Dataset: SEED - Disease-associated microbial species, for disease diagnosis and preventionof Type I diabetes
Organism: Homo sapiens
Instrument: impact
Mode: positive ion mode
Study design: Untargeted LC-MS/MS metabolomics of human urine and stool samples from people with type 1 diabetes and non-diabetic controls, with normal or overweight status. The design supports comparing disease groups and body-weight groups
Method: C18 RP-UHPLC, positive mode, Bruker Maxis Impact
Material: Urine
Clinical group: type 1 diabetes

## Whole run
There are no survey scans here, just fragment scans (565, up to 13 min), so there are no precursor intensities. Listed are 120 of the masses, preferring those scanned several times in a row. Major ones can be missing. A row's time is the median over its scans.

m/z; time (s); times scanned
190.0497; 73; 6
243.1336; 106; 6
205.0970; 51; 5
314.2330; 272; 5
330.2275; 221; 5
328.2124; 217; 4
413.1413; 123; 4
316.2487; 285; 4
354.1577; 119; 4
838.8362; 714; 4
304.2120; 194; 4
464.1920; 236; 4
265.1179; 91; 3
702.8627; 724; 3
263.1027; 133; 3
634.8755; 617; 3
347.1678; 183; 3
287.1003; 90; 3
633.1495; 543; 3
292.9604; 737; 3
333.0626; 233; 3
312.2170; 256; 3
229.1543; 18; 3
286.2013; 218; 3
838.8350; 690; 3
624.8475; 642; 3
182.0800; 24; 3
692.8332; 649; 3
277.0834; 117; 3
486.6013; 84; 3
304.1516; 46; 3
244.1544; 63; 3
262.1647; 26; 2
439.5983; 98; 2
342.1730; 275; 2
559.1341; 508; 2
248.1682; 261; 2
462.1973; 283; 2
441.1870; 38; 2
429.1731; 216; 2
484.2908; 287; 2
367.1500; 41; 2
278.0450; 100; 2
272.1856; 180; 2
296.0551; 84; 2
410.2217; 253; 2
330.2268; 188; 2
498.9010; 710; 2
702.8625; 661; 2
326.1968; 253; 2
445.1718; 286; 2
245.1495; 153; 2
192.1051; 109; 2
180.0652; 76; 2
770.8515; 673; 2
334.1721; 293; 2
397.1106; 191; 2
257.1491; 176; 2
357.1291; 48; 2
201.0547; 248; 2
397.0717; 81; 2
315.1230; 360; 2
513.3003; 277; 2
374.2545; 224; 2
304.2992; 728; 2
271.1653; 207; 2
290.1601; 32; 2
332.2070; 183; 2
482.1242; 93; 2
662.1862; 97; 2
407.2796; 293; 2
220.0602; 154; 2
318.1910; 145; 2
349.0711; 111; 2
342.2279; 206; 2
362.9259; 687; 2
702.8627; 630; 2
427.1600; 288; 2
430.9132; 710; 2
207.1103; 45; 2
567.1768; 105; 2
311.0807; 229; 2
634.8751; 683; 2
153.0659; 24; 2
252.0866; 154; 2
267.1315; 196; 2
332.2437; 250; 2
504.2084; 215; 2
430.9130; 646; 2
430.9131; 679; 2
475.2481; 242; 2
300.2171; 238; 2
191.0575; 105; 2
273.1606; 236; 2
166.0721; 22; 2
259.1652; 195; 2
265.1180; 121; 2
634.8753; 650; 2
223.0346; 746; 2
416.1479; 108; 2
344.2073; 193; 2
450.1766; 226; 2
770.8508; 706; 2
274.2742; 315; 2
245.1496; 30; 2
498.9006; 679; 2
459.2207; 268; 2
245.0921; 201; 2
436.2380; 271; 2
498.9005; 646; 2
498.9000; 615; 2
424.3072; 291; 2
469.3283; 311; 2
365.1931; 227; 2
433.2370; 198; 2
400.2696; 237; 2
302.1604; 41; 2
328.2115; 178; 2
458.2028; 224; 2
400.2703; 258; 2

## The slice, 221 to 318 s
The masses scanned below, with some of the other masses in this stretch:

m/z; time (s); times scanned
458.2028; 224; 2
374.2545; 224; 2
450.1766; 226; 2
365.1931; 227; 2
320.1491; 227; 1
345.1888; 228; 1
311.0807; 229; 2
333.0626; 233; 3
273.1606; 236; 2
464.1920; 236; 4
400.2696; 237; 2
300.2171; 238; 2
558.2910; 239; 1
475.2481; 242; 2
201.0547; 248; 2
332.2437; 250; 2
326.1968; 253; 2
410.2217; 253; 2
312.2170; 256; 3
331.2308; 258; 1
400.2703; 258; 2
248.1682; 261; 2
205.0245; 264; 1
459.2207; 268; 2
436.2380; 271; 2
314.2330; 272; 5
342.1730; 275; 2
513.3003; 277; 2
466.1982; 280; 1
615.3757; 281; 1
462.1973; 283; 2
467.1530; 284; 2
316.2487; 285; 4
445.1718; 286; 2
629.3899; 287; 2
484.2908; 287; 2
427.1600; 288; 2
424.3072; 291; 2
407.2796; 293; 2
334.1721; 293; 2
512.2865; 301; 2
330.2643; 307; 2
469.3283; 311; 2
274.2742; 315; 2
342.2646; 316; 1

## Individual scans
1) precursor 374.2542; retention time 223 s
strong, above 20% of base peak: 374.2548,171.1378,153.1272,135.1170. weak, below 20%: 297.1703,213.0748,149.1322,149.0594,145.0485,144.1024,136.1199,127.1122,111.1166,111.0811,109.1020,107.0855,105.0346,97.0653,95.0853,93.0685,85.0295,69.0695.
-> Ion C19H36NO6+, likely [M+H]+ of C19H35NO6; structure open. (p = 0.79).
Possible structures for C19H35NO6 [M+H]+ (probability): CCCCCC(O)C1CCC(CC(=O)OC(CC(=O)[O-])C[N+](C)(C)C)O1 (in silico) (12%); none of these (88%)
Peak assignments: 374.2548 precursor; 297.1703 C16H25O5+; 171.1378 C10H19O2+; 153.1272 C10H17O+; 149.1322 C11H17+; 149.0594 C9H9O2+; 145.0485 C6H9O4+; 144.1024 C7H14NO2+; 135.1170 C10H15+; 127.1122 C8H15O+; 111.1166 C8H15+; 111.0811 C7H11O+; 109.1020 C8H13+; 107.0855 C8H11+; 97.0653 C6H9O+; 95.0853 C7H11+; 69.0695 C5H9+

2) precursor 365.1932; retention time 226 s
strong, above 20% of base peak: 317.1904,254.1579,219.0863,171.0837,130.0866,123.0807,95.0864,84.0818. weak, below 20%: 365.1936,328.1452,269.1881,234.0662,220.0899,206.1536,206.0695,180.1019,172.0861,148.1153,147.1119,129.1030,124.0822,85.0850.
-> Ion C16H33N2O3S2+, likely [M+H]+ of C16H32N2O3S2; structure open. (p = 0.76). Class: Carboxylic acids and derivatives.
Possible structures for C16H32N2O3S2 [M+H]+ (probability): CSCCC(CCCCC(=O)NCCCCC(N)C(=O)O)SC (in silico) (18%); none of these (82%)
Peak assignments: 365.1936 precursor; 317.1904 C15H29N2O3S+ (CH4S lost); 254.1579 C14H24NOS+; 219.0863 C10H19OS2+; 206.1536 C13H20NO+; 180.1019 C10H14NO2+; 171.0837 C9H15OS+; 147.1119 C6H15N2O2+; 130.0866 C6H12NO2+; 123.0807 C8H11O+; 95.0864 C7H11+

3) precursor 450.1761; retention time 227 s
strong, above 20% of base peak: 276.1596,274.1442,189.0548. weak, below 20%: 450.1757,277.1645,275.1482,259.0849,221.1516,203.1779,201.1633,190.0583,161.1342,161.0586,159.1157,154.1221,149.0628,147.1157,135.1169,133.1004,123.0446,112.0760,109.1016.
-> Ion C22H28NO9+, likely [M+H]+ of C22H27NO9; structure open. (p = 0.75).
Possible structures for C22H27NO9 [M+H]+ (probability): O=C(O)C1OC(Oc2cc(C=CC=CC(=O)N3CCCCC3)ccc2O)C(O)C(O)C1O (28%); O=C(O)C1OC(Oc2ccc(C=CC=CC(=O)N3CCCCC3)cc2O)C(O)C(O)C1O (in silico) (9%); none of these (63%)
Peak assignments: 450.1757 precursor; 276.1596 C16H22NO3+; 274.1442 C16H20NO3+; 189.0548 C11H9O3+; 135.1169 C10H15+; 133.1004 C10H13+; 123.0446 C7H7O2+

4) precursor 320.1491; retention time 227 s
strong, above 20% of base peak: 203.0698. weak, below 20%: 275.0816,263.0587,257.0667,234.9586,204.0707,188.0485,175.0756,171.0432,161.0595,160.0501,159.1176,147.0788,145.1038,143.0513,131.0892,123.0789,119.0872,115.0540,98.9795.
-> Ion C17H22NO5+, likely [M+H]+ of C17H21NO5; structure open. (p = 0.89).
Possible structures for C17H21NO5 [M+H]+ (probability): COc1cc(C=CC=CC(=O)NC(C(=O)O)C(C)C)ccc1O (in silico) (15%); none of these (85%)
Peak assignments: 203.0698 C12H11O3+; 175.0756 C11H11O2+; 171.0432 C11H7O2+; 161.0595 C10H9O2+; 115.0540 C9H7+

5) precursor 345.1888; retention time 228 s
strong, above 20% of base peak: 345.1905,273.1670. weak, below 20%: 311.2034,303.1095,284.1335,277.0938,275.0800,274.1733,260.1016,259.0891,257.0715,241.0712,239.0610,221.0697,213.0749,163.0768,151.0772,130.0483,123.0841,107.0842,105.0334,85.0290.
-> Ion C15H30NaO7+, likely [M+Na]+ of C15H30O7; structure open. This scan alone may not settle the call. (p = 0.91).
Possible structures for C15H30O7 [M+Na]+ (probability): CC(O)COC(C)COC(C)COC(C)COCCC(=O)O (20%); CC(O)COC(C)COC(C)COC(C)COC(C)C(=O)O (in silico) (11%); CCCCOCCOCCOCCOCCOCCC(=O)O (6%); none of these (63%)
Peak assignments: 345.1905 precursor; 273.1670 C12H26NaO5+ (C3H4O2 lost); 105.0334 C7H5O+

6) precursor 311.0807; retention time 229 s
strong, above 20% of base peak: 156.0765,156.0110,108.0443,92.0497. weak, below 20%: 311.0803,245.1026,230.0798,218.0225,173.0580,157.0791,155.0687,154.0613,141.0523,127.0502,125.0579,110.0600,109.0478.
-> Likely Sulfadimethoxine, COc1cc(NS(=O)(=O)c2ccc(N)cc2)nc(OC)n1 (C12H14N4O4S, [M+H]+). (p = 0.79). Class: Benzene and substituted derivatives.
Possible structures for C12H14N4O4S [M+H]+ (probability): Sulfadimethoxine, COc1cc(NS(=O)(=O)c2ccc(N)cc2)nc(OC)n1 (79%); sulphamoprine, COc1cc(OC)nc(NS(=O)(=O)c2ccc(N)cc2)n1 (9%); Sulfadoxine, COc1ncnc(NS(=O)(=O)c2ccc(N)cc2)c1OC (5%); none of these (7%)
Peak assignments: 311.0803 precursor; 245.1026 C12H13N4O2+ (H2O2S lost); 218.0225 C6H8N3O4S+ from *S(=O)(=O)Nc1cc(OC)nc(OC)n1; 156.0765 C6H10N3O2+ from *Nc1cc(OC)nc(OC)n1; 156.0110 C6H6NO2S+ from *S(=O)(=O)c1ccc(N)cc1; 154.0613 C6H8N3O2+ from *Nc1cc(OC)nc(OC)n1; 108.0443 C6H6NO+; 92.0497 C6H6N+ from *c1ccc(N)cc1

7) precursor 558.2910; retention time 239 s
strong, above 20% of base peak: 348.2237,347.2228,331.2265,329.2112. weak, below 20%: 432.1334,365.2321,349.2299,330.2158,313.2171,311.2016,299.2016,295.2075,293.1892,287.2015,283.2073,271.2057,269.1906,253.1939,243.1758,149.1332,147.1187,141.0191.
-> Ion C27H44NO11+, likely [M+NH4]+ of C27H40O11; structure open. (p = 0.96). Class: Steroids and steroid derivatives.
Possible structures for C27H40O11 [M+NH4]+ (probability): CC12CCC(OC3OC(C(=O)O)C(O)C(O)C3O)CC1CCC1C2C(=O)CC2(C)C1CCC2(O)C(=O)CO (19%); CC12CCC(O)CC1CCC1C2C(=O)CC2(C)C1CCC2(O)C(=O)COC1OC(C(=O)O)C(O)C(O)C1O (19%); Tetrahydroaldosterone-3-glucuronide, CC12CCC(OC3OC(C(=O)O)C(O)C(O)C3O)CC1CCC1C2C2CC3(C(O)O2)C(C(=O)CO)CCC13 (3%); none of these (59%)
Peak assignments: 365.2321 C21H33O5+; 347.2228 C21H31O4+; 331.2265 C21H31O3+; 329.2112 C21H29O3+; 313.2171 C21H29O2+; 299.2016 C20H27O2+; 293.1892 C21H25O+; 287.2015 C19H27O2+; 271.2057 C19H27O+; 269.1906 C19H25O+; 253.1939 C19H25+; 149.1332 C11H17+; 141.0191 C6H5O4+

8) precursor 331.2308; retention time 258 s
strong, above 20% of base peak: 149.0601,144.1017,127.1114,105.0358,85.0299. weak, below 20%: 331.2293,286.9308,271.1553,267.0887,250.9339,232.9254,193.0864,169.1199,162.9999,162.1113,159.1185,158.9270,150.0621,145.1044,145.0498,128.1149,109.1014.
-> Composition C17H32NO5+; not identified further. The selected precursor is its M+1 isotope peak. (p = 0.91)

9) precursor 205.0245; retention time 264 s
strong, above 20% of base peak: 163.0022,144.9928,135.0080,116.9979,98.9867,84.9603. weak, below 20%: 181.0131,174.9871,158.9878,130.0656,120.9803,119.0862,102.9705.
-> Formula: undetermined. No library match.

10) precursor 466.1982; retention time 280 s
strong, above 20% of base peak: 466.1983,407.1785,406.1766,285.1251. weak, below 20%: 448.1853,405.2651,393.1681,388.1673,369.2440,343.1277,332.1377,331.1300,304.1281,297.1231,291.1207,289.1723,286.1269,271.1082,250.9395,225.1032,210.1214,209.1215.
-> Tentative composition C25H28N3O6+. (p = 0.54).
Possible structures for C25H27N3O6 [M+H]+ (probability): Uroerythrin, C=CC1=C(C)C(=O)N=C1C=c1[nH]c(=Cc2[nH]c(O)c(C)c2CCC(=O)O)c(CCC(=O)O)c1C (39%); none of these (61%)
Peak assignments: 466.1983 precursor; 448.1853 C25H26N3O5+ (H2O lost); 406.1766 C23H24N3O4+ (C2H4O2 lost); 343.1277 C18H19N2O5+; 332.1377 C20H18N3O2+; 331.1300 C17H19N2O5+; 304.1281 C15H18N3O4+; 297.1231 C17H17N2O3+; 291.1207 C14H17N3O4+•; 285.1251 C19H15N3+•; 271.1082 C15H15N2O3+; 225.1032 C14H13N2O+

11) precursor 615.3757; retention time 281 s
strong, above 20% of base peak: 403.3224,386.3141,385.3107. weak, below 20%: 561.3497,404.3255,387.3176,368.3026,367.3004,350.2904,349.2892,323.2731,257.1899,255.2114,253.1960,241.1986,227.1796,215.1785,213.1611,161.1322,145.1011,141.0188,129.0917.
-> Ion C32H55O11+, likely [M+H]+ of C32H54O11; structure open. (p = 0.94).
Peak assignments: 403.3224 C26H43O3+; 385.3107 C26H41O2+; 255.2114 C19H27+; 253.1960 C19H25+; 145.1011 C11H13+; 129.0917 C7H13O2+

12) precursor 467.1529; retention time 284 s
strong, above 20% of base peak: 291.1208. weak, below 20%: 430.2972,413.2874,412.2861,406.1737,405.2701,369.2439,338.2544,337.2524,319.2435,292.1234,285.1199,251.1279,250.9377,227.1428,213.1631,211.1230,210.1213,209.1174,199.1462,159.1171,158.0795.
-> Ion C20H28NaO11+, likely [M+Na]+ of C20H28O11; structure open. (p = 0.94).
Peak assignments: 291.1208 C14H20NaO5+; 251.1279 C14H19O4+; 227.1428 C16H19O+; 213.1631 C16H21+; 209.1174 C12H17O3+; 159.1171 C12H15+

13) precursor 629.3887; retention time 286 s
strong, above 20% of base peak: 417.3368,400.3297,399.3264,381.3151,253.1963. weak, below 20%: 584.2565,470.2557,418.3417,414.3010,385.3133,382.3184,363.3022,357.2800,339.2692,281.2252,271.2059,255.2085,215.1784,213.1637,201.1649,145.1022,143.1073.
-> Ion C33H57O11+, likely [M+H]+ of C33H56O11; structure open. (p = 0.91). Class: Steroids and steroid derivatives.
Peak assignments: 417.3368 C27H45O3+; 399.3264 C27H43O2+; 357.2800 C24H37O2+; 339.2692 C24H35O+; 281.2252 C21H29+; 271.2059 C19H27O+; 253.1963 C19H25+; 215.1784 C16H23+; 213.1637 C16H21+; 143.1073 C8H15O2+

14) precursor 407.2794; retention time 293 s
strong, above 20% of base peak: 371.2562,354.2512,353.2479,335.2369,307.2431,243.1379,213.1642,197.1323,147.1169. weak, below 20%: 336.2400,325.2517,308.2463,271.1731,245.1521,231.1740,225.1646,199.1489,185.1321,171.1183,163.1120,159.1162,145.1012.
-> 3-alpha-7-beta-12-keto, C24H38O5, [M+H]+, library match (level 2). SMILES CC(CCC(=O)O)C1CCC2C3C(O)CC4CC(O)CCC4(C)C3CC(=O)C12C.
Peak assignments: 371.2562 C24H35O3+ (2 H2O lost); 353.2479 C24H33O2+ (3 H2O lost); 335.2369 C24H31O+; 325.2517 C23H33O+; 307.2431 C23H31+; 245.1521 C16H21O2+; 231.1740 C16H23O+; 213.1642 C16H21+; 199.1489 C15H19+; 197.1323 C15H17+; 185.1321 C14H17+; 163.1120 C11H15O+; 159.1162 C12H15+; 147.1169 C11H15+; 145.1012 C11H13+

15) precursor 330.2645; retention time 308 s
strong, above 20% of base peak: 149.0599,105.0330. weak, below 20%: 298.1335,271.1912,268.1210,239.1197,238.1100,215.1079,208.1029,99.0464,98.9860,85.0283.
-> Composition C18H36NO4+; not identified further. (p = 0.98). Class: Fatty Acyls.
Peak assignments: 271.1912 C15H27O4+ (C3H9N lost); 149.0599 C9H9O2+; 105.0330 C7H5O+; 85.0283 C4H5O2+

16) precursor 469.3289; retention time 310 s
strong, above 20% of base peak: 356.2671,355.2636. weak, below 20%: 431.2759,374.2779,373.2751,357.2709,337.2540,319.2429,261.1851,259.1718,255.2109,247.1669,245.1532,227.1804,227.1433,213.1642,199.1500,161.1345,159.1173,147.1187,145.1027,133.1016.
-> Level 4: C25H44N2O6 | [M+H]+.
Peak assignments: 373.2751 C24H37O3+; 355.2636 C24H35O2+; 337.2540 C24H33O+; 245.1532 C16H21O2+; 213.1642 C16H21+

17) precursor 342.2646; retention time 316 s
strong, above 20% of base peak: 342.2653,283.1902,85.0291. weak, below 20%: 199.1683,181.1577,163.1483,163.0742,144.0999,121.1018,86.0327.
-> Composition C19H36NO4+; not identified further. (p = 1.00).
Peak assignments: 342.2653 precursor; 283.1902 C16H27O4+ (C3H9N lost); 199.1683 C12H23O2+; 181.1577 C12H21O+; 163.1483 C12H19+; 121.1018 C9H13+; 85.0291 C4H5O2+

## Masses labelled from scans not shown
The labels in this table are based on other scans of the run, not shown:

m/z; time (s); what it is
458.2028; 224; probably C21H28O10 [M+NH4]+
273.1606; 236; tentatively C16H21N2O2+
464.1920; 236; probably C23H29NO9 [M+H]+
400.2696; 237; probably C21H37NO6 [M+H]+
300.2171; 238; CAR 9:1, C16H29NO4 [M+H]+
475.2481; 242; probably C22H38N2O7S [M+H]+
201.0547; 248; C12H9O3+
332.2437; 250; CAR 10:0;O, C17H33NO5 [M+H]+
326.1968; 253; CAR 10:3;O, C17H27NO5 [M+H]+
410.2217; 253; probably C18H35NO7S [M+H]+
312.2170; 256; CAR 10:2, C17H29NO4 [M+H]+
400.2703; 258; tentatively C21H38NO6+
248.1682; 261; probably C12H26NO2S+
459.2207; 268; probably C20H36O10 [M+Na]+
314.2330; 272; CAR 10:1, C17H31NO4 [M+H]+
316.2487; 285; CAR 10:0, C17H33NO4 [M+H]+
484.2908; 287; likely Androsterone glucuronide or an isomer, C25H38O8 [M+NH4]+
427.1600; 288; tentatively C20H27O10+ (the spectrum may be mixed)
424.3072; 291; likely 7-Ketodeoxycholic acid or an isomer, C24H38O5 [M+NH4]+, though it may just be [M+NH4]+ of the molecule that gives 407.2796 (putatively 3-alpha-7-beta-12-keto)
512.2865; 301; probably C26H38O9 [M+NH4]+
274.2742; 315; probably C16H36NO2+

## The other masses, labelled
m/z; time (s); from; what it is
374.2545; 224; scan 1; probably C19H35NO6 [M+H]+
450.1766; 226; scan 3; probably C22H27NO9 [M+H]+
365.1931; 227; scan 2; probably C16H32N2O3S2 [M+H]+
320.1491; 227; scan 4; probably C17H21NO5 [M+H]+
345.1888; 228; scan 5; probably C15H30O7 [M+Na]+
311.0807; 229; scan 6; likely Sulfadimethoxine, C12H14N4O4S [M+H]+, often an added standard
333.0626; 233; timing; probably [M+Na]+ of the molecule that gives 311.0807 (likely Sulfadimethoxine), often an added standard
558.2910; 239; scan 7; probably C27H40O11 [M+NH4]+
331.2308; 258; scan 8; perhaps an isotope peak of C17H32NO5+
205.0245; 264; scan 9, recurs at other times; unlabelled (perhaps background, or a peak's tail)
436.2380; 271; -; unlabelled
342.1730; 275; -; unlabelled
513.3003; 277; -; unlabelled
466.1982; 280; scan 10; tentatively C25H28N3O6+
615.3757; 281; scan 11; probably C32H54O11 [M+H]+
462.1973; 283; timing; probably [M+NH4]+ of the molecule that gives 467.1530 (C20H28O11)
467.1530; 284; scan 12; probably C20H28O11 [M+Na]+
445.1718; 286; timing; probably [M+H]+ of the molecule that gives 467.1530 (C20H28O11)
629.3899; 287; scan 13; probably C33H56O11 [M+H]+
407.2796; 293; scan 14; putatively 3-alpha-7-beta-12-keto, C24H38O5 [M+H]+
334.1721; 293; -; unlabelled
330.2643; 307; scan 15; C18H36NO4+
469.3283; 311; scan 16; probably C25H44N2O6 [M+H]+
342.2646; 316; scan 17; C19H36NO4+

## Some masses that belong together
- At 229 s, 2 masses probably come from one molecule, likely Sulfadimethoxine (C12H14N4O4S), often an added standard: 311.0807 [M+H]+ and 333.0626 [M+Na]+.
- At 284 s, 3 masses probably come from one molecule, C20H28O11: 467.1530 [M+Na]+, 445.1718 [M+H]+ and 462.1973 [M+NH4]+.